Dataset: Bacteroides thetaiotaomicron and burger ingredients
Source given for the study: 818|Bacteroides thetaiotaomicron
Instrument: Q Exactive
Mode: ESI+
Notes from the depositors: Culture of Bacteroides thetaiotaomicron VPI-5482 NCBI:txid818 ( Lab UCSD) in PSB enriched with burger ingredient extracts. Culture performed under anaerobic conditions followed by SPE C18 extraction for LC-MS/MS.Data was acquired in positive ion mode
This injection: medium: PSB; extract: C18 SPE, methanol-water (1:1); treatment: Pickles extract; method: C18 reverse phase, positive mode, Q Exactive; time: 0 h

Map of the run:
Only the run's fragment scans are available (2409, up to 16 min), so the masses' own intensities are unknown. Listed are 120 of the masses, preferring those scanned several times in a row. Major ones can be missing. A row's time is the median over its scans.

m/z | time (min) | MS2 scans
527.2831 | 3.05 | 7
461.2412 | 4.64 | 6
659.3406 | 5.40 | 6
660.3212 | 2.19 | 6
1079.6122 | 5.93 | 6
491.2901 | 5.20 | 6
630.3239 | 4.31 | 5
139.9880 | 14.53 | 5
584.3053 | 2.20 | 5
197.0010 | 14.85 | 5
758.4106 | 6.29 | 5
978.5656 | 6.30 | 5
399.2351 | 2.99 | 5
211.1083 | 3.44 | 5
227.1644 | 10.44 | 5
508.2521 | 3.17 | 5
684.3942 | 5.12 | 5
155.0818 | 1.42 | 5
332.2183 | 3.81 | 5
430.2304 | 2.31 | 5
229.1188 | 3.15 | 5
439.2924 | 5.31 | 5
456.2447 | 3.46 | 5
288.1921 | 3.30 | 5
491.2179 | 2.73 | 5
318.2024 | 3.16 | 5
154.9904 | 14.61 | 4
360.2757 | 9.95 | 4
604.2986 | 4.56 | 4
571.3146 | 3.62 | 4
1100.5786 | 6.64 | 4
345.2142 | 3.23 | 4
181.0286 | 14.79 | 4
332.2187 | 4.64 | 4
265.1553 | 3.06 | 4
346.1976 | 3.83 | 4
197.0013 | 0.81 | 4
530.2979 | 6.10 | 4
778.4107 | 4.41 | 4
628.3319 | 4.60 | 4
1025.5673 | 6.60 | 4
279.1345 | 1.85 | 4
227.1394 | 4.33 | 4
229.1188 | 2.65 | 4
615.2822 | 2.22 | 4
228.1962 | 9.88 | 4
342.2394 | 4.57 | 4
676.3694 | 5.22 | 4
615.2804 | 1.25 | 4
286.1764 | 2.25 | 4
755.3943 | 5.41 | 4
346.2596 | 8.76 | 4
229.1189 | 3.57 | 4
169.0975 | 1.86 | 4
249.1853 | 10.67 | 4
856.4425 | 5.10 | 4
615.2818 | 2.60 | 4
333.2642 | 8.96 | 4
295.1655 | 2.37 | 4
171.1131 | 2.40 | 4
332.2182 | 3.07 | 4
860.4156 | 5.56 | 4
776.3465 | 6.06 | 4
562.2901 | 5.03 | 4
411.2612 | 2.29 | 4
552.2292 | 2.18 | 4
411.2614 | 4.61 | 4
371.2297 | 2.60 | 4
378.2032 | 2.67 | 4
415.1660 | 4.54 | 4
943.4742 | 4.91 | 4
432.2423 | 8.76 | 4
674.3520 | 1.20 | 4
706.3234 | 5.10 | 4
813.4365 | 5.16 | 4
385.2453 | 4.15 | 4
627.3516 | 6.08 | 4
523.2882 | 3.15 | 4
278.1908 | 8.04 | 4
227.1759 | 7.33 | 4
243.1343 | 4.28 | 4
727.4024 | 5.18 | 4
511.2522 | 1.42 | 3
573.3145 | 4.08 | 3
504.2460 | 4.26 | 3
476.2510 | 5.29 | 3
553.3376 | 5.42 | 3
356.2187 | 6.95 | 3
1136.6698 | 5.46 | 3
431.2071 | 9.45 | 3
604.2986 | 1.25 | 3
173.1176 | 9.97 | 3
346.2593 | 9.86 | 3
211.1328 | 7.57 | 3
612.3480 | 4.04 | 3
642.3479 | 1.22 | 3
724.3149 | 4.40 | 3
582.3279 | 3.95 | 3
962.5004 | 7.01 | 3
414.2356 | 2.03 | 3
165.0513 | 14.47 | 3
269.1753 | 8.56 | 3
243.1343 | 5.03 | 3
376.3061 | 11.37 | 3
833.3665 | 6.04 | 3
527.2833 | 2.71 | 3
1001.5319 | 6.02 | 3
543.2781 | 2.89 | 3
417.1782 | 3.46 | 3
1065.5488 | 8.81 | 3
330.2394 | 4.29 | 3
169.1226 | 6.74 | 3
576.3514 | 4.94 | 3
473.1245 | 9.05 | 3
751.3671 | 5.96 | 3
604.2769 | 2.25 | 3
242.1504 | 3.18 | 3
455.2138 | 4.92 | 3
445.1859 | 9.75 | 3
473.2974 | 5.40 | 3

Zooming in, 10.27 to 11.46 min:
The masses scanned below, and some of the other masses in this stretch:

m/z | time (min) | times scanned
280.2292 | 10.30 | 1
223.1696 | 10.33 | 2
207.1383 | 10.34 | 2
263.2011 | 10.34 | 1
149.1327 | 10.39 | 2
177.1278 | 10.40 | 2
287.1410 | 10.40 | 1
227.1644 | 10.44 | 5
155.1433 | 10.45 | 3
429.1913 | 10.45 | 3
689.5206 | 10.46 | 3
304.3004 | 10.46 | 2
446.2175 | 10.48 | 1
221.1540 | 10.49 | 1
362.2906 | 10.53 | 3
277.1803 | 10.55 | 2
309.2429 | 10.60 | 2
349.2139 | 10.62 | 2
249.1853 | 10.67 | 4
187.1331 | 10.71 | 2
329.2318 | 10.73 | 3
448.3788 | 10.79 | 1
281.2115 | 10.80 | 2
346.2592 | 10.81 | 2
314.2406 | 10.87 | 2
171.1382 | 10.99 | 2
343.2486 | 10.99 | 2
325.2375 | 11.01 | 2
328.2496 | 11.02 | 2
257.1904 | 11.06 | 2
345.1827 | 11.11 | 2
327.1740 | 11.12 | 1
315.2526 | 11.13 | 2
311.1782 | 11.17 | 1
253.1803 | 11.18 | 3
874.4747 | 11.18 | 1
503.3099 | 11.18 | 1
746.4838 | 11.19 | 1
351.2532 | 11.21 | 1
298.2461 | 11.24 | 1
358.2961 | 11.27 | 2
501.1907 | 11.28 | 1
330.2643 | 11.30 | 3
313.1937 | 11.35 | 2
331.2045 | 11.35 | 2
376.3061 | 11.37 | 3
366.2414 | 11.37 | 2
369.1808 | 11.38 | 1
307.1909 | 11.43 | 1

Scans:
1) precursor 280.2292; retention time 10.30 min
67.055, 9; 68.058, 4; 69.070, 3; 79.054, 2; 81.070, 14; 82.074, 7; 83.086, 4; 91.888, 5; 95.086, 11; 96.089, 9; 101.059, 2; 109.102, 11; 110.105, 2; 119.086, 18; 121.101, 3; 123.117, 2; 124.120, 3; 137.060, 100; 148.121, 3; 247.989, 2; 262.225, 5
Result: Small ions: 119.086 C9H11+, 109.102 C8H13+, 95.086 C7H11+, 81.070 C6H9+, 67.055 C5H7+.

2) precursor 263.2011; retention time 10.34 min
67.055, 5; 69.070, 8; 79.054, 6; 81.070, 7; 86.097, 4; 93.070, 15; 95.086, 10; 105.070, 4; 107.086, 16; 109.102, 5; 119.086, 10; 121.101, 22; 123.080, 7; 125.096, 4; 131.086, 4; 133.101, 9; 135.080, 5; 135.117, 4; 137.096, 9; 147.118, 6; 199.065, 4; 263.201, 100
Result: Small ions: 147.118 C11H15+, 137.096 C9H13O+, 135.117 C10H15+, 135.080 C9H11O+, 133.101 C10H13+, 131.086 C10H11+, 125.096 C8H13O+, 123.080 C8H11O+, 121.101 C9H13+, 119.086 C9H11+, 109.102 C8H13+, 107.086 C8H11+, 105.070 C8H9+, 95.086 C7H11+, 93.070 C7H9+, 86.097 C5H12N+, 81.070 C6H9+, 79.054 C6H7+, 69.070 C5H9+, 67.055 C5H7+. Commonly read as 86.097 (leucine or isoleucine immonium), though other structures fit.

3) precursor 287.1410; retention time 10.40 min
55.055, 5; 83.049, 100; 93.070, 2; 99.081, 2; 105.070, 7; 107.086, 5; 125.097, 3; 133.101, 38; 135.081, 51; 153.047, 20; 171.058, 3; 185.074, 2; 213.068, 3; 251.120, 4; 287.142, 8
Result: Tentative composition C16H24KO2+. Another ion of the same compound would help confirm this.
Fragment ions:
  287.142 = C16H24KO2+ precursor
  135.081 = C9H11O+ (C7H13KO lost)
  133.101 = C10H13+ (C6H11KO2 lost)
  107.086 = C8H11+ (C8H13KO2 lost)
  105.070 = C8H9+ (C8H15KO2 lost)
  83.049 = C5H7O+
  55.055 = C4H7+

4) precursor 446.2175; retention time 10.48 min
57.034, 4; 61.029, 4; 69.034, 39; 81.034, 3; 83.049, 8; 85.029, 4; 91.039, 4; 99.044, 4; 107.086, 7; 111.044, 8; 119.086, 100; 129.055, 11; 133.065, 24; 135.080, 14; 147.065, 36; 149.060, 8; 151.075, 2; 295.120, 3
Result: Tentative composition C24H32NO7+. Another ion of the same compound would help confirm this.
Fragment ions:
  149.060 = C9H9O2+
  147.065 = C6H11O4+
  135.080 = C9H11O+
  133.065 = C9H9O+
  129.055 = C6H9O3+
  119.086 = C9H11+
  111.044 = C6H7O2+
  107.086 = C8H11+
  85.029 = C4H5O2+
  83.049 = C5H7O+
  69.034 = C4H5O+

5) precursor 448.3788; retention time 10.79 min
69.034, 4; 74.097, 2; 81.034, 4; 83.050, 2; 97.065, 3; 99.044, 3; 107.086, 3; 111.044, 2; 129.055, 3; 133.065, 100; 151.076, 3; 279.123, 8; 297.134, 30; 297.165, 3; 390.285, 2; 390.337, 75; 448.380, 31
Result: Tentative composition C28H50NO3+.
Fragment ions:
  448.380 = C28H50NO3+ precursor
  390.337 = C25H44NO2+ (C3H6O lost)
  133.065 = C9H9O+
  81.034 = C5H5O+
  69.034 = C4H5O+

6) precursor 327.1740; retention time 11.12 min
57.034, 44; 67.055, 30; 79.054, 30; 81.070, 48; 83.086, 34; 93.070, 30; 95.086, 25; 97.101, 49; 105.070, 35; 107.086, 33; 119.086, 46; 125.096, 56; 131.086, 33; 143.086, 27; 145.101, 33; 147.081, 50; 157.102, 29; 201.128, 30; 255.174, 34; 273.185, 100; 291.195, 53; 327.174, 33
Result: Tentative composition C18H28ClO3+.
Fragment ions:
  327.174 = C18H28ClO3+ precursor
  291.195 = C18H27O3+ (HCl lost)
  273.185 = C18H25O2+
  255.174 = C18H23O+
  157.102 = C12H13+
  147.081 = C10H11O+ (C8H17ClO2 lost)
  145.101 = C11H13+ (C7H15ClO3 lost)
  143.086 = C11H11+
  131.086 = C10H11+ (C8H17ClO3 lost)
  125.096 = C8H13O+
  119.086 = C9H11+
  107.086 = C8H11+
  105.070 = C8H9+
  97.101 = C7H13+
  95.086 = C7H11+
  93.070 = C7H9+
  83.086 = C6H11+
  81.070 = C6H9+
  79.054 = C6H7+
  67.055 = C5H7+
  57.034 = C3H5O+

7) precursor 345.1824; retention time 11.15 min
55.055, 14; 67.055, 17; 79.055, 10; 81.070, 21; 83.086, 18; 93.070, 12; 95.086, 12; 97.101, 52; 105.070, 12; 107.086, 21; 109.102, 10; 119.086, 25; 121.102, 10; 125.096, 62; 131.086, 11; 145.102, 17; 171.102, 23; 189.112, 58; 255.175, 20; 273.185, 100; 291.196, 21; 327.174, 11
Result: Tentative composition C18H30ClO4+. Another ion of the same compound would help confirm this.
Fragment ions:
  291.196 = C18H27O3+
  273.185 = C18H25O2+
  255.175 = C18H23O+
  189.112 = C9H17O4+ (C9H13Cl lost)
  171.102 = C9H15O3+ (C9H15ClO lost)
  145.102 = C11H13+
  131.086 = C10H11+
  125.096 = C8H13O+
  121.102 = C9H13+
  119.086 = C9H11+
  109.102 = C8H13+
  107.086 = C8H11+
  105.070 = C8H9+
  97.101 = C7H13+
  95.086 = C7H11+
  93.070 = C7H9+
  83.086 = C6H11+
  81.070 = C6H9+
  79.055 = C6H7+
  67.055 = C5H7+
  55.055 = C4H7+

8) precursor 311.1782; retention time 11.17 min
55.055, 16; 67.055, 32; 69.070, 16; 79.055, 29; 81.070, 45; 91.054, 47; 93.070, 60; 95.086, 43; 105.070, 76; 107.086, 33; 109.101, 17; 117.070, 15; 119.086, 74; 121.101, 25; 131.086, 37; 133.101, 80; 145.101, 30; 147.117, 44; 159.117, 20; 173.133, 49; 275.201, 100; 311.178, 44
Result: Tentative composition C18H28ClO2+.
Fragment ions:
  311.178 = C18H28ClO2+ precursor
  275.201 = C18H27O2+ (HCl lost)
  173.133 = C13H17+ (C5H11ClO2 lost)
  159.117 = C12H15+ (C6H13ClO2 lost)
  147.117 = C11H15+ (C7H13ClO2 lost)
  145.101 = C11H13+ (C7H15ClO2 lost)
  133.101 = C10H13+ (C8H15ClO2 lost)
  131.086 = C10H11+ (C8H17ClO2 lost)
  121.101 = C9H13+ (C9H15ClO2 lost)
  119.086 = C9H11+ (C9H17ClO2 lost)
  117.070 = C9H9+ (C9H19ClO2 lost)
  109.101 = C8H13+
  107.086 = C8H11+
  105.070 = C8H9+
  95.086 = C7H11+
  93.070 = C7H9+
  91.054 = C7H7+
  81.070 = C6H9+
  79.055 = C6H7+
  69.070 = C5H9+
  67.055 = C5H7+
  55.055 = C4H7+

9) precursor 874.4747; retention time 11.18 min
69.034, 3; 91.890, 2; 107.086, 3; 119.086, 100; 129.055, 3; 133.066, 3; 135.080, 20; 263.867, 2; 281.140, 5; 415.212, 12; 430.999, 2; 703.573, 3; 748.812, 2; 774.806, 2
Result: Small ions: 135.080 C9H11O+, 119.086 C9H11+.

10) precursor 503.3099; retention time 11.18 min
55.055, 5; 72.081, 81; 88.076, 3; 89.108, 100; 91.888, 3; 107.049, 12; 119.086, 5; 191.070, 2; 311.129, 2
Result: Small ions: 119.086 C9H11+, 107.049 C7H7O+, 89.108 C4H13N2+, 72.081 C4H10N+, 55.055 C4H7+. Ranked ion formulas (unconfirmed): C21H48N2O9P+, score 0.16.

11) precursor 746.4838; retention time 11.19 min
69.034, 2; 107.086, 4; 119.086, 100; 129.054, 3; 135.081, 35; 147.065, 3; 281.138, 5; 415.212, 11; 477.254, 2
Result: Ranked ion formulas (unconfirmed): C42H68NO10+, score 0.55. Top candidate: [M+H]+ of C42H67NO10. Assuming C42H68NO10+: assigned product ions: 415.212 C24H31O6+, 281.138 C15H21O5+, 135.081 C9H11O+, 119.086 C9H11+.

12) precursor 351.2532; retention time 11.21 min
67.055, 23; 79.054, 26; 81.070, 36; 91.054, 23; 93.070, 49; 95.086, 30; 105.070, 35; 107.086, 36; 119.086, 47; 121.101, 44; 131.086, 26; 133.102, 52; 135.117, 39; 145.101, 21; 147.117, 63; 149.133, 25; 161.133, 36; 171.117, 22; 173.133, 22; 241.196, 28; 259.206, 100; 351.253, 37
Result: Likely formula C21H34O4 ([M+H]+, ion C21H35O4+).
Fragment ions:
  351.253 = C21H35O4+ precursor
  259.206 = C18H27O+ (C3H8O3 lost)
  241.196 = C18H25+
  173.133 = C13H17+ (C8H18O4 lost)
  171.117 = C13H15+
  161.133 = C12H17+ (C9H18O4 lost)
  149.133 = C11H17+
  147.117 = C11H15+
  145.101 = C11H13+
  135.117 = C10H15+
  133.102 = C10H13+
  131.086 = C10H11+
  121.101 = C9H13+
  119.086 = C9H11+
  107.086 = C8H11+
  105.070 = C8H9+
  95.086 = C7H11+
  93.070 = C7H9+
  91.054 = C7H7+
  81.070 = C6H9+
  79.054 = C6H7+
  67.055 = C5H7+

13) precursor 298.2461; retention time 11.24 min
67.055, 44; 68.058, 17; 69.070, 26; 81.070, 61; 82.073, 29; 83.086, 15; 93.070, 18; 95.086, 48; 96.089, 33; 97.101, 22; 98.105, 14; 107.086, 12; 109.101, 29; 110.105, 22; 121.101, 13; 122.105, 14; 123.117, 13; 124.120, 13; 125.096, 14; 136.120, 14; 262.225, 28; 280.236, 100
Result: The ion is C18H33O3+. What was isolated is the M+1 isotope of that ion.

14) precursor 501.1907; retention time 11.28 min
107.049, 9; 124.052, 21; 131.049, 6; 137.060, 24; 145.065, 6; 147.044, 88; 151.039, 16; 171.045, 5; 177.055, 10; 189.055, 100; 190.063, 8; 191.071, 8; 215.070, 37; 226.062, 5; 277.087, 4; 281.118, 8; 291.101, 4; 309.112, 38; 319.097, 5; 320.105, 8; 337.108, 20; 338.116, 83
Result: Ranked ion formulas (unconfirmed): C30H29O7+, score 0.67; C22H33N2O9S+, score 0.17. Assuming C30H29O7+: fragment formulas: 337.108 C20H17O5+, 319.097 C20H15O4+, 309.112 C19H17O4+, 291.101 C19H15O3+, 281.118 C18H17O3+, 277.087 C18H13O3+, 215.070 C13H11O3+, 191.071 C11H11O3+, 189.055 C11H9O3+, 177.055 C10H9O3+, 171.045 C11H7O2+, 151.039 C8H7O3+, 147.044 C9H7O2+, 145.065 C10H9O+, 137.060 C8H9O2+, 131.049 C9H7O+, 107.049 C7H7O+.

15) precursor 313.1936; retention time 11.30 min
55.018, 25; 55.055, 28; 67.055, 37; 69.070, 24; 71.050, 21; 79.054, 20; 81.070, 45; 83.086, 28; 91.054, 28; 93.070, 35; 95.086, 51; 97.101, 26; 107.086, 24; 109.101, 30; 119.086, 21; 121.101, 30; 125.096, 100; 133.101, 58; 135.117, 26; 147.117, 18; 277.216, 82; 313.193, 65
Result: Losses from the precursor: HCl to 277.216. Small ions: 147.117 C11H15+, 135.117 C10H15+, 133.101 C10H13+, 125.096 C8H13O+, 121.101 C9H13+, 119.086 C9H11+, 109.101 C8H13+, 107.086 C8H11+, 97.101 C7H13+, 95.086 C7H11+, 93.070 C7H9+, 91.054 C7H7+, 83.086 C6H11+, 81.070 C6H9+, 79.054 C6H7+, 71.050 C4H7O+, 69.070 C5H9+, 67.055 C5H7+, 55.055 C4H7+, 55.018 C3H3O+. Commonly read as 91.054 (benzyl or tropylium), though other structures fit.

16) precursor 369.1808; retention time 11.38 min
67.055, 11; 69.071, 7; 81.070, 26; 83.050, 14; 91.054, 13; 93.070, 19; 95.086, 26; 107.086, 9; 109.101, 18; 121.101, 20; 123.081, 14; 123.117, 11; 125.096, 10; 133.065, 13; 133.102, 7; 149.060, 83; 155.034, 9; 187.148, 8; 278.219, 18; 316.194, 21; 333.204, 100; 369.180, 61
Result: Tentative composition C18H31ClNaO4+. Another ion of the same compound would help confirm this.
Fragment ions:
  369.180 = C18H31ClNaO4+ precursor
  333.204 = C18H30NaO4+ (HCl lost)
  187.148 = C14H19+
  149.060 = C9H9O2+
  133.102 = C10H13+
  133.065 = C9H9O+
  125.096 = C8H13O+
  123.117 = C9H15+
  123.081 = C8H11O+
  121.101 = C9H13+
  109.101 = C8H13+
  107.086 = C8H11+
  95.086 = C7H11+
  93.070 = C7H9+
  91.054 = C7H7+
  83.050 = C5H7O+
  81.070 = C6H9+
  69.071 = C5H9+
  67.055 = C5H7+

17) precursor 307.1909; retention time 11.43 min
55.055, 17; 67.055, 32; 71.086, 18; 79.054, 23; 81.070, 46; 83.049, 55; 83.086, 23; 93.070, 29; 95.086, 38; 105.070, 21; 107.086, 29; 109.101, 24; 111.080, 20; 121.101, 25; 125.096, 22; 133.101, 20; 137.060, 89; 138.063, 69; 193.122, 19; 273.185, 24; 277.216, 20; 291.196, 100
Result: The ion is C18H27O4+.
Fragment ions:
  193.122 = C12H17O2+ (C6H10O2 lost)
  137.060 = C8H9O2+ (C10H18O2 lost)
  133.101 = C10H13+ (C8H14O4 lost)
  125.096 = C8H13O+ (C10H14O3 lost)
  121.101 = C9H13+ (C9H14O4 lost)
  111.080 = C7H11O+ (C11H16O3 lost)
  109.101 = C8H13+ (C10H14O4 lost)
  107.086 = C8H11+
  105.070 = C8H9+
  95.086 = C7H11+
  93.070 = C7H9+
  83.086 = C6H11+
  83.049 = C5H7O+
  81.070 = C6H9+
  79.054 = C6H7+
  71.086 = C5H11+
  67.055 = C5H7+
  55.055 = C4H7+

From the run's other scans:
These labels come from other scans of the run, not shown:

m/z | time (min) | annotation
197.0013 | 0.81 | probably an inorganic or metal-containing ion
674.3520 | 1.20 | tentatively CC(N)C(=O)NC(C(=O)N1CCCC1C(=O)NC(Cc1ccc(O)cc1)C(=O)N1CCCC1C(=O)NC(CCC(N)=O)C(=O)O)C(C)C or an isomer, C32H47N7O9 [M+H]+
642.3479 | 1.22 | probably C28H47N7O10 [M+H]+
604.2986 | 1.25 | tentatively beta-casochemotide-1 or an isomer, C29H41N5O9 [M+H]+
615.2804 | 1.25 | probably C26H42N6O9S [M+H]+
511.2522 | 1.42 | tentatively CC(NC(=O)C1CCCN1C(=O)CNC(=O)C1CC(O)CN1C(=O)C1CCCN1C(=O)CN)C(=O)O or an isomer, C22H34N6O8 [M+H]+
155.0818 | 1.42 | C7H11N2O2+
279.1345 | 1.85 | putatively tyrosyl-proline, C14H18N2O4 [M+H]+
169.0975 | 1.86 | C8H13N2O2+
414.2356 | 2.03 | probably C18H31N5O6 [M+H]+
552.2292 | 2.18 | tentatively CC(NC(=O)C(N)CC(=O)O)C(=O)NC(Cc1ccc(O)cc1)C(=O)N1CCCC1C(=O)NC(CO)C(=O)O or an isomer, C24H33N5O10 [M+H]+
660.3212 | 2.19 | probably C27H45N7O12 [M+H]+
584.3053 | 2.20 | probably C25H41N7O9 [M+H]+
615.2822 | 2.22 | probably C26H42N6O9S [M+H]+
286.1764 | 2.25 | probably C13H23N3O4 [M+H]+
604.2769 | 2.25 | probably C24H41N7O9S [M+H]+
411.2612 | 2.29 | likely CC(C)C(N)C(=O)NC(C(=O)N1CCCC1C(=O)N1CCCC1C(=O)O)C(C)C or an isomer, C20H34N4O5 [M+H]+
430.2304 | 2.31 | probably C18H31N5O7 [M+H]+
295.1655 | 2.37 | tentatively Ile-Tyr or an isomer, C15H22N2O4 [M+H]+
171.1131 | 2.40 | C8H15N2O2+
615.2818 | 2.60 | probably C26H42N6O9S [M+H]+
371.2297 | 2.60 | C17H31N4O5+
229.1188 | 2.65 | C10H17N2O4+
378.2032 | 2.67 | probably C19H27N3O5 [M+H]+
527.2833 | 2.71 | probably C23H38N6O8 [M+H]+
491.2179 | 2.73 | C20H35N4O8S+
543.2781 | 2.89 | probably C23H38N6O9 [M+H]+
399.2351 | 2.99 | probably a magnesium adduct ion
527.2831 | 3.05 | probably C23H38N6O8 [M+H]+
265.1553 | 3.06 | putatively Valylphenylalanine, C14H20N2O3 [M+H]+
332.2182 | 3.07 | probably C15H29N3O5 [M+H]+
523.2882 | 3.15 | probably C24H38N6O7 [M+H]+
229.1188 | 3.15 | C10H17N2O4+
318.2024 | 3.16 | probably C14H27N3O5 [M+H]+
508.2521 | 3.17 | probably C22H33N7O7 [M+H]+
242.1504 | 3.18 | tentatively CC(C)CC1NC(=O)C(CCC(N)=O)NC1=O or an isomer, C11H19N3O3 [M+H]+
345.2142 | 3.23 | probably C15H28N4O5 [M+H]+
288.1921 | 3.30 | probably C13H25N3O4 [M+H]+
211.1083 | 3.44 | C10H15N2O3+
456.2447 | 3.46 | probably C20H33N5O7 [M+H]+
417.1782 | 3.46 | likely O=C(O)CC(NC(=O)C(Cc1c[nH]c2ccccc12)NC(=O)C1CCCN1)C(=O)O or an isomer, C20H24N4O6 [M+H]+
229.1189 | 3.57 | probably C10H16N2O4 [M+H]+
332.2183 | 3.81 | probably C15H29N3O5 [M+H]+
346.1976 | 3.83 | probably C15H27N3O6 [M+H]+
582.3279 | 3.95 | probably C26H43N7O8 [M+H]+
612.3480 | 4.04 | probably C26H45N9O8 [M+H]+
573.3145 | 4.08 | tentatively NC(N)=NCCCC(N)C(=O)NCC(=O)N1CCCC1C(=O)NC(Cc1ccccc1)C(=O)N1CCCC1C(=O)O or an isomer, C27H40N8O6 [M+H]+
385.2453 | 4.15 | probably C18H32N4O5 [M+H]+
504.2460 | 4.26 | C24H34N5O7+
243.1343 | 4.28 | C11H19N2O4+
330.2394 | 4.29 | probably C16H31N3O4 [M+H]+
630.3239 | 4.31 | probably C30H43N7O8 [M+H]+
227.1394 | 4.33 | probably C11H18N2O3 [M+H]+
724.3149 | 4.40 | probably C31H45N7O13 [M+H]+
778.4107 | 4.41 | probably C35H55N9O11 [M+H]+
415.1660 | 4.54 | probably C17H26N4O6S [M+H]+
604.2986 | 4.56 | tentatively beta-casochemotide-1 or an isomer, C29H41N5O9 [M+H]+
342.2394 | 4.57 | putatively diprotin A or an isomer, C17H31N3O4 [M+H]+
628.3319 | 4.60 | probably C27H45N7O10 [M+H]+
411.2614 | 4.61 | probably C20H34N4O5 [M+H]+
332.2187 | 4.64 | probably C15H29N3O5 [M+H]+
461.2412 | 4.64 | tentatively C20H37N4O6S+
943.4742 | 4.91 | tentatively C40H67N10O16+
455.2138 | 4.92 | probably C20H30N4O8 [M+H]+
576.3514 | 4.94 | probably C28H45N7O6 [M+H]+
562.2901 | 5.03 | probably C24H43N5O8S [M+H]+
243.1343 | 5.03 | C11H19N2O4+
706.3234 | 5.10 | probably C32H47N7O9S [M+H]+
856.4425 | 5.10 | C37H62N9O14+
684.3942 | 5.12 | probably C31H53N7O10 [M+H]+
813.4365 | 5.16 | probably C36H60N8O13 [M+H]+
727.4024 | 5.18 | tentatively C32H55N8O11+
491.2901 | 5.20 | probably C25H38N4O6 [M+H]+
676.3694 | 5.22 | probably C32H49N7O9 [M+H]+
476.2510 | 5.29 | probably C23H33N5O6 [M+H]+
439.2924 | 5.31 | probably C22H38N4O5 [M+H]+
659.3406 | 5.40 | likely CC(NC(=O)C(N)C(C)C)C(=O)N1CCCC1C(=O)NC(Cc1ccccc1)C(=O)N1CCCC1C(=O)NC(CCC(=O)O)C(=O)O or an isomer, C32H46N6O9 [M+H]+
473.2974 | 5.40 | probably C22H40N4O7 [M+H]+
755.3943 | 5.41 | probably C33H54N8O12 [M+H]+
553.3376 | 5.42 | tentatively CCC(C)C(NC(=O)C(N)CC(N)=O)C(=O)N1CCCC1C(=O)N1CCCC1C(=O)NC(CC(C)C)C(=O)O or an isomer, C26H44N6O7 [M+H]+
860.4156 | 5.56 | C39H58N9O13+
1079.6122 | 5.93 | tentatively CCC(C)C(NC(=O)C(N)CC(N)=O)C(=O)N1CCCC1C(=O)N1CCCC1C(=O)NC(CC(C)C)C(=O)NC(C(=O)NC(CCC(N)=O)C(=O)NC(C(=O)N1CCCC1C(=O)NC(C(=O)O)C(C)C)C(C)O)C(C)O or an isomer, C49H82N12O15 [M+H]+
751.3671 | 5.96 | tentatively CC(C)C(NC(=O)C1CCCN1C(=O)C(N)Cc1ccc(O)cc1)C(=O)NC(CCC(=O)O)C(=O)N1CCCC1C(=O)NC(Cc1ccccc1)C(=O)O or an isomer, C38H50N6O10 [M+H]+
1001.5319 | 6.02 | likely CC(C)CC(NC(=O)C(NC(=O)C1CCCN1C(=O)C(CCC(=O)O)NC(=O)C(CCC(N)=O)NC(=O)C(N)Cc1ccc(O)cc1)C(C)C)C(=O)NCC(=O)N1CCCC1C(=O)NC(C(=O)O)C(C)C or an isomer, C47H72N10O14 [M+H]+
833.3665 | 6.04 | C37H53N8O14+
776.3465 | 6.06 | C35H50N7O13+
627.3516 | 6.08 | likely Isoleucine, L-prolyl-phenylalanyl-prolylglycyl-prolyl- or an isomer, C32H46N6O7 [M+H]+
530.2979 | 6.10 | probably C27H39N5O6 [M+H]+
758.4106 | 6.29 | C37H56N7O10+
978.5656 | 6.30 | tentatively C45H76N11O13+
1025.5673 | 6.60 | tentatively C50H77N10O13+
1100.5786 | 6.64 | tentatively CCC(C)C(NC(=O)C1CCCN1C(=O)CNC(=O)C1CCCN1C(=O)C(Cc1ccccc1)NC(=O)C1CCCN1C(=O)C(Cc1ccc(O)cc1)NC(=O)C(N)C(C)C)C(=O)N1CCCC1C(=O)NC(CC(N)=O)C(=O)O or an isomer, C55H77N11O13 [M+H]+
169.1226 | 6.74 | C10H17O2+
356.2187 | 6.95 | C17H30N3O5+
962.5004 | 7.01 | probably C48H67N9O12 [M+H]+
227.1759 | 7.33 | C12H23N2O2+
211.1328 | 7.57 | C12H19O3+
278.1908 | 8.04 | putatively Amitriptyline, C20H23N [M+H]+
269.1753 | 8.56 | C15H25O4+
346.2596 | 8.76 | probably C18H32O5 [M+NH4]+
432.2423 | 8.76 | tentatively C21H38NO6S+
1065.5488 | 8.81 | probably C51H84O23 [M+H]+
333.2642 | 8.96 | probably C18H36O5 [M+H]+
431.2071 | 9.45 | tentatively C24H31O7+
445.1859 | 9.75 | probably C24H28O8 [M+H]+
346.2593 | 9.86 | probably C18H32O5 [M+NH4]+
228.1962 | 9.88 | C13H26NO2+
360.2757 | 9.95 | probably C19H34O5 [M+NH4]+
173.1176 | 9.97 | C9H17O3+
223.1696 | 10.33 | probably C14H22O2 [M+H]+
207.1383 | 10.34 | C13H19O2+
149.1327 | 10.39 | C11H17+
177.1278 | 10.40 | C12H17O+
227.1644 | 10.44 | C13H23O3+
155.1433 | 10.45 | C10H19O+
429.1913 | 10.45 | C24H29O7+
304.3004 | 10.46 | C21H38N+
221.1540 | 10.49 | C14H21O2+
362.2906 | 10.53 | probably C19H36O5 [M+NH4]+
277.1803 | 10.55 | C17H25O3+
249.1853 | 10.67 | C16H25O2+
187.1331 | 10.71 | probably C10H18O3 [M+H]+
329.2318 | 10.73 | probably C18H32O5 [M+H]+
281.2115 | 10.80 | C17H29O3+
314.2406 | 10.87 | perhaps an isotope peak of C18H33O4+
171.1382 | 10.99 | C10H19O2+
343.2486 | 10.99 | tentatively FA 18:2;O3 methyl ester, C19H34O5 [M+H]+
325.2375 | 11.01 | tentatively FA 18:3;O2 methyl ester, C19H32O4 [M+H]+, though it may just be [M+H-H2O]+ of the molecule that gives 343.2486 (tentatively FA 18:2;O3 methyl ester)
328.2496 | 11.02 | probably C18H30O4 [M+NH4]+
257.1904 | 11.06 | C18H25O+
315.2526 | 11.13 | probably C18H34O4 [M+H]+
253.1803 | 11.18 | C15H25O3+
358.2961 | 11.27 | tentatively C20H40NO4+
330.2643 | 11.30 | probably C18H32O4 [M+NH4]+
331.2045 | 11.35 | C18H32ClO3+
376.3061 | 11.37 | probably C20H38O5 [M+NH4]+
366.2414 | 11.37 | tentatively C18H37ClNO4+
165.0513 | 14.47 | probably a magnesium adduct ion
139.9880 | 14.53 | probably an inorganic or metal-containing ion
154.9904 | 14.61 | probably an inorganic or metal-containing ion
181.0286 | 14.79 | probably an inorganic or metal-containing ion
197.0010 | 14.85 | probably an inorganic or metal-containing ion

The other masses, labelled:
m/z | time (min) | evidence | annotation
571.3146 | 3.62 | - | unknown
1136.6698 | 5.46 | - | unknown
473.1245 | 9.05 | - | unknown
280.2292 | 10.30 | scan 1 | unknown
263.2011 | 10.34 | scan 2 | unknown
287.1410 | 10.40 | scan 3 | tentatively C16H24KO2+
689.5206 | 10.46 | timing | probably [2M+H]+ of the molecule that gives 362.2906 (C19H36O5)
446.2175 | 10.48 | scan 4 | tentatively C24H32NO7+
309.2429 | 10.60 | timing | probably [M+H-2H2O]+ of the molecule that gives 362.2906 (C19H36O5)
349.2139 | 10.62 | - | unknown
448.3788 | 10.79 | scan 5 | tentatively C28H50NO3+
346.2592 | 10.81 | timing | probably [M+NH4]+ of the molecule that gives 329.2318 (C18H32O5)
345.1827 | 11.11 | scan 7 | tentatively C18H30ClO4+
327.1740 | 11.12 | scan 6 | tentatively C18H28ClO3+
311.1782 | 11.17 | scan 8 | tentatively C18H28ClO2+
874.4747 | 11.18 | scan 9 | unknown
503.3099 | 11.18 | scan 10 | unknown
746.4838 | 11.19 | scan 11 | unknown
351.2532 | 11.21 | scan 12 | probably C21H34O4 [M+H]+
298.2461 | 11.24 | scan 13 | perhaps an isotope peak of C18H33O3+
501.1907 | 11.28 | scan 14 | unknown
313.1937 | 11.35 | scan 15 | unknown
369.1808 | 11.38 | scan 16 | tentatively C18H31ClNaO4+
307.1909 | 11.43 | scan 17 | C18H27O4+

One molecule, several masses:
- At 10.53 min, 3 masses probably come from one molecule, C19H36O5: 362.2906 [M+NH4]+, 309.2429 [M+H-2H2O]+ and 689.5206 [2M+H]+.
- At 10.73 min, 2 masses probably come from one molecule, C18H32O5: 329.2318 [M+H]+ and 346.2592 [M+NH4]+.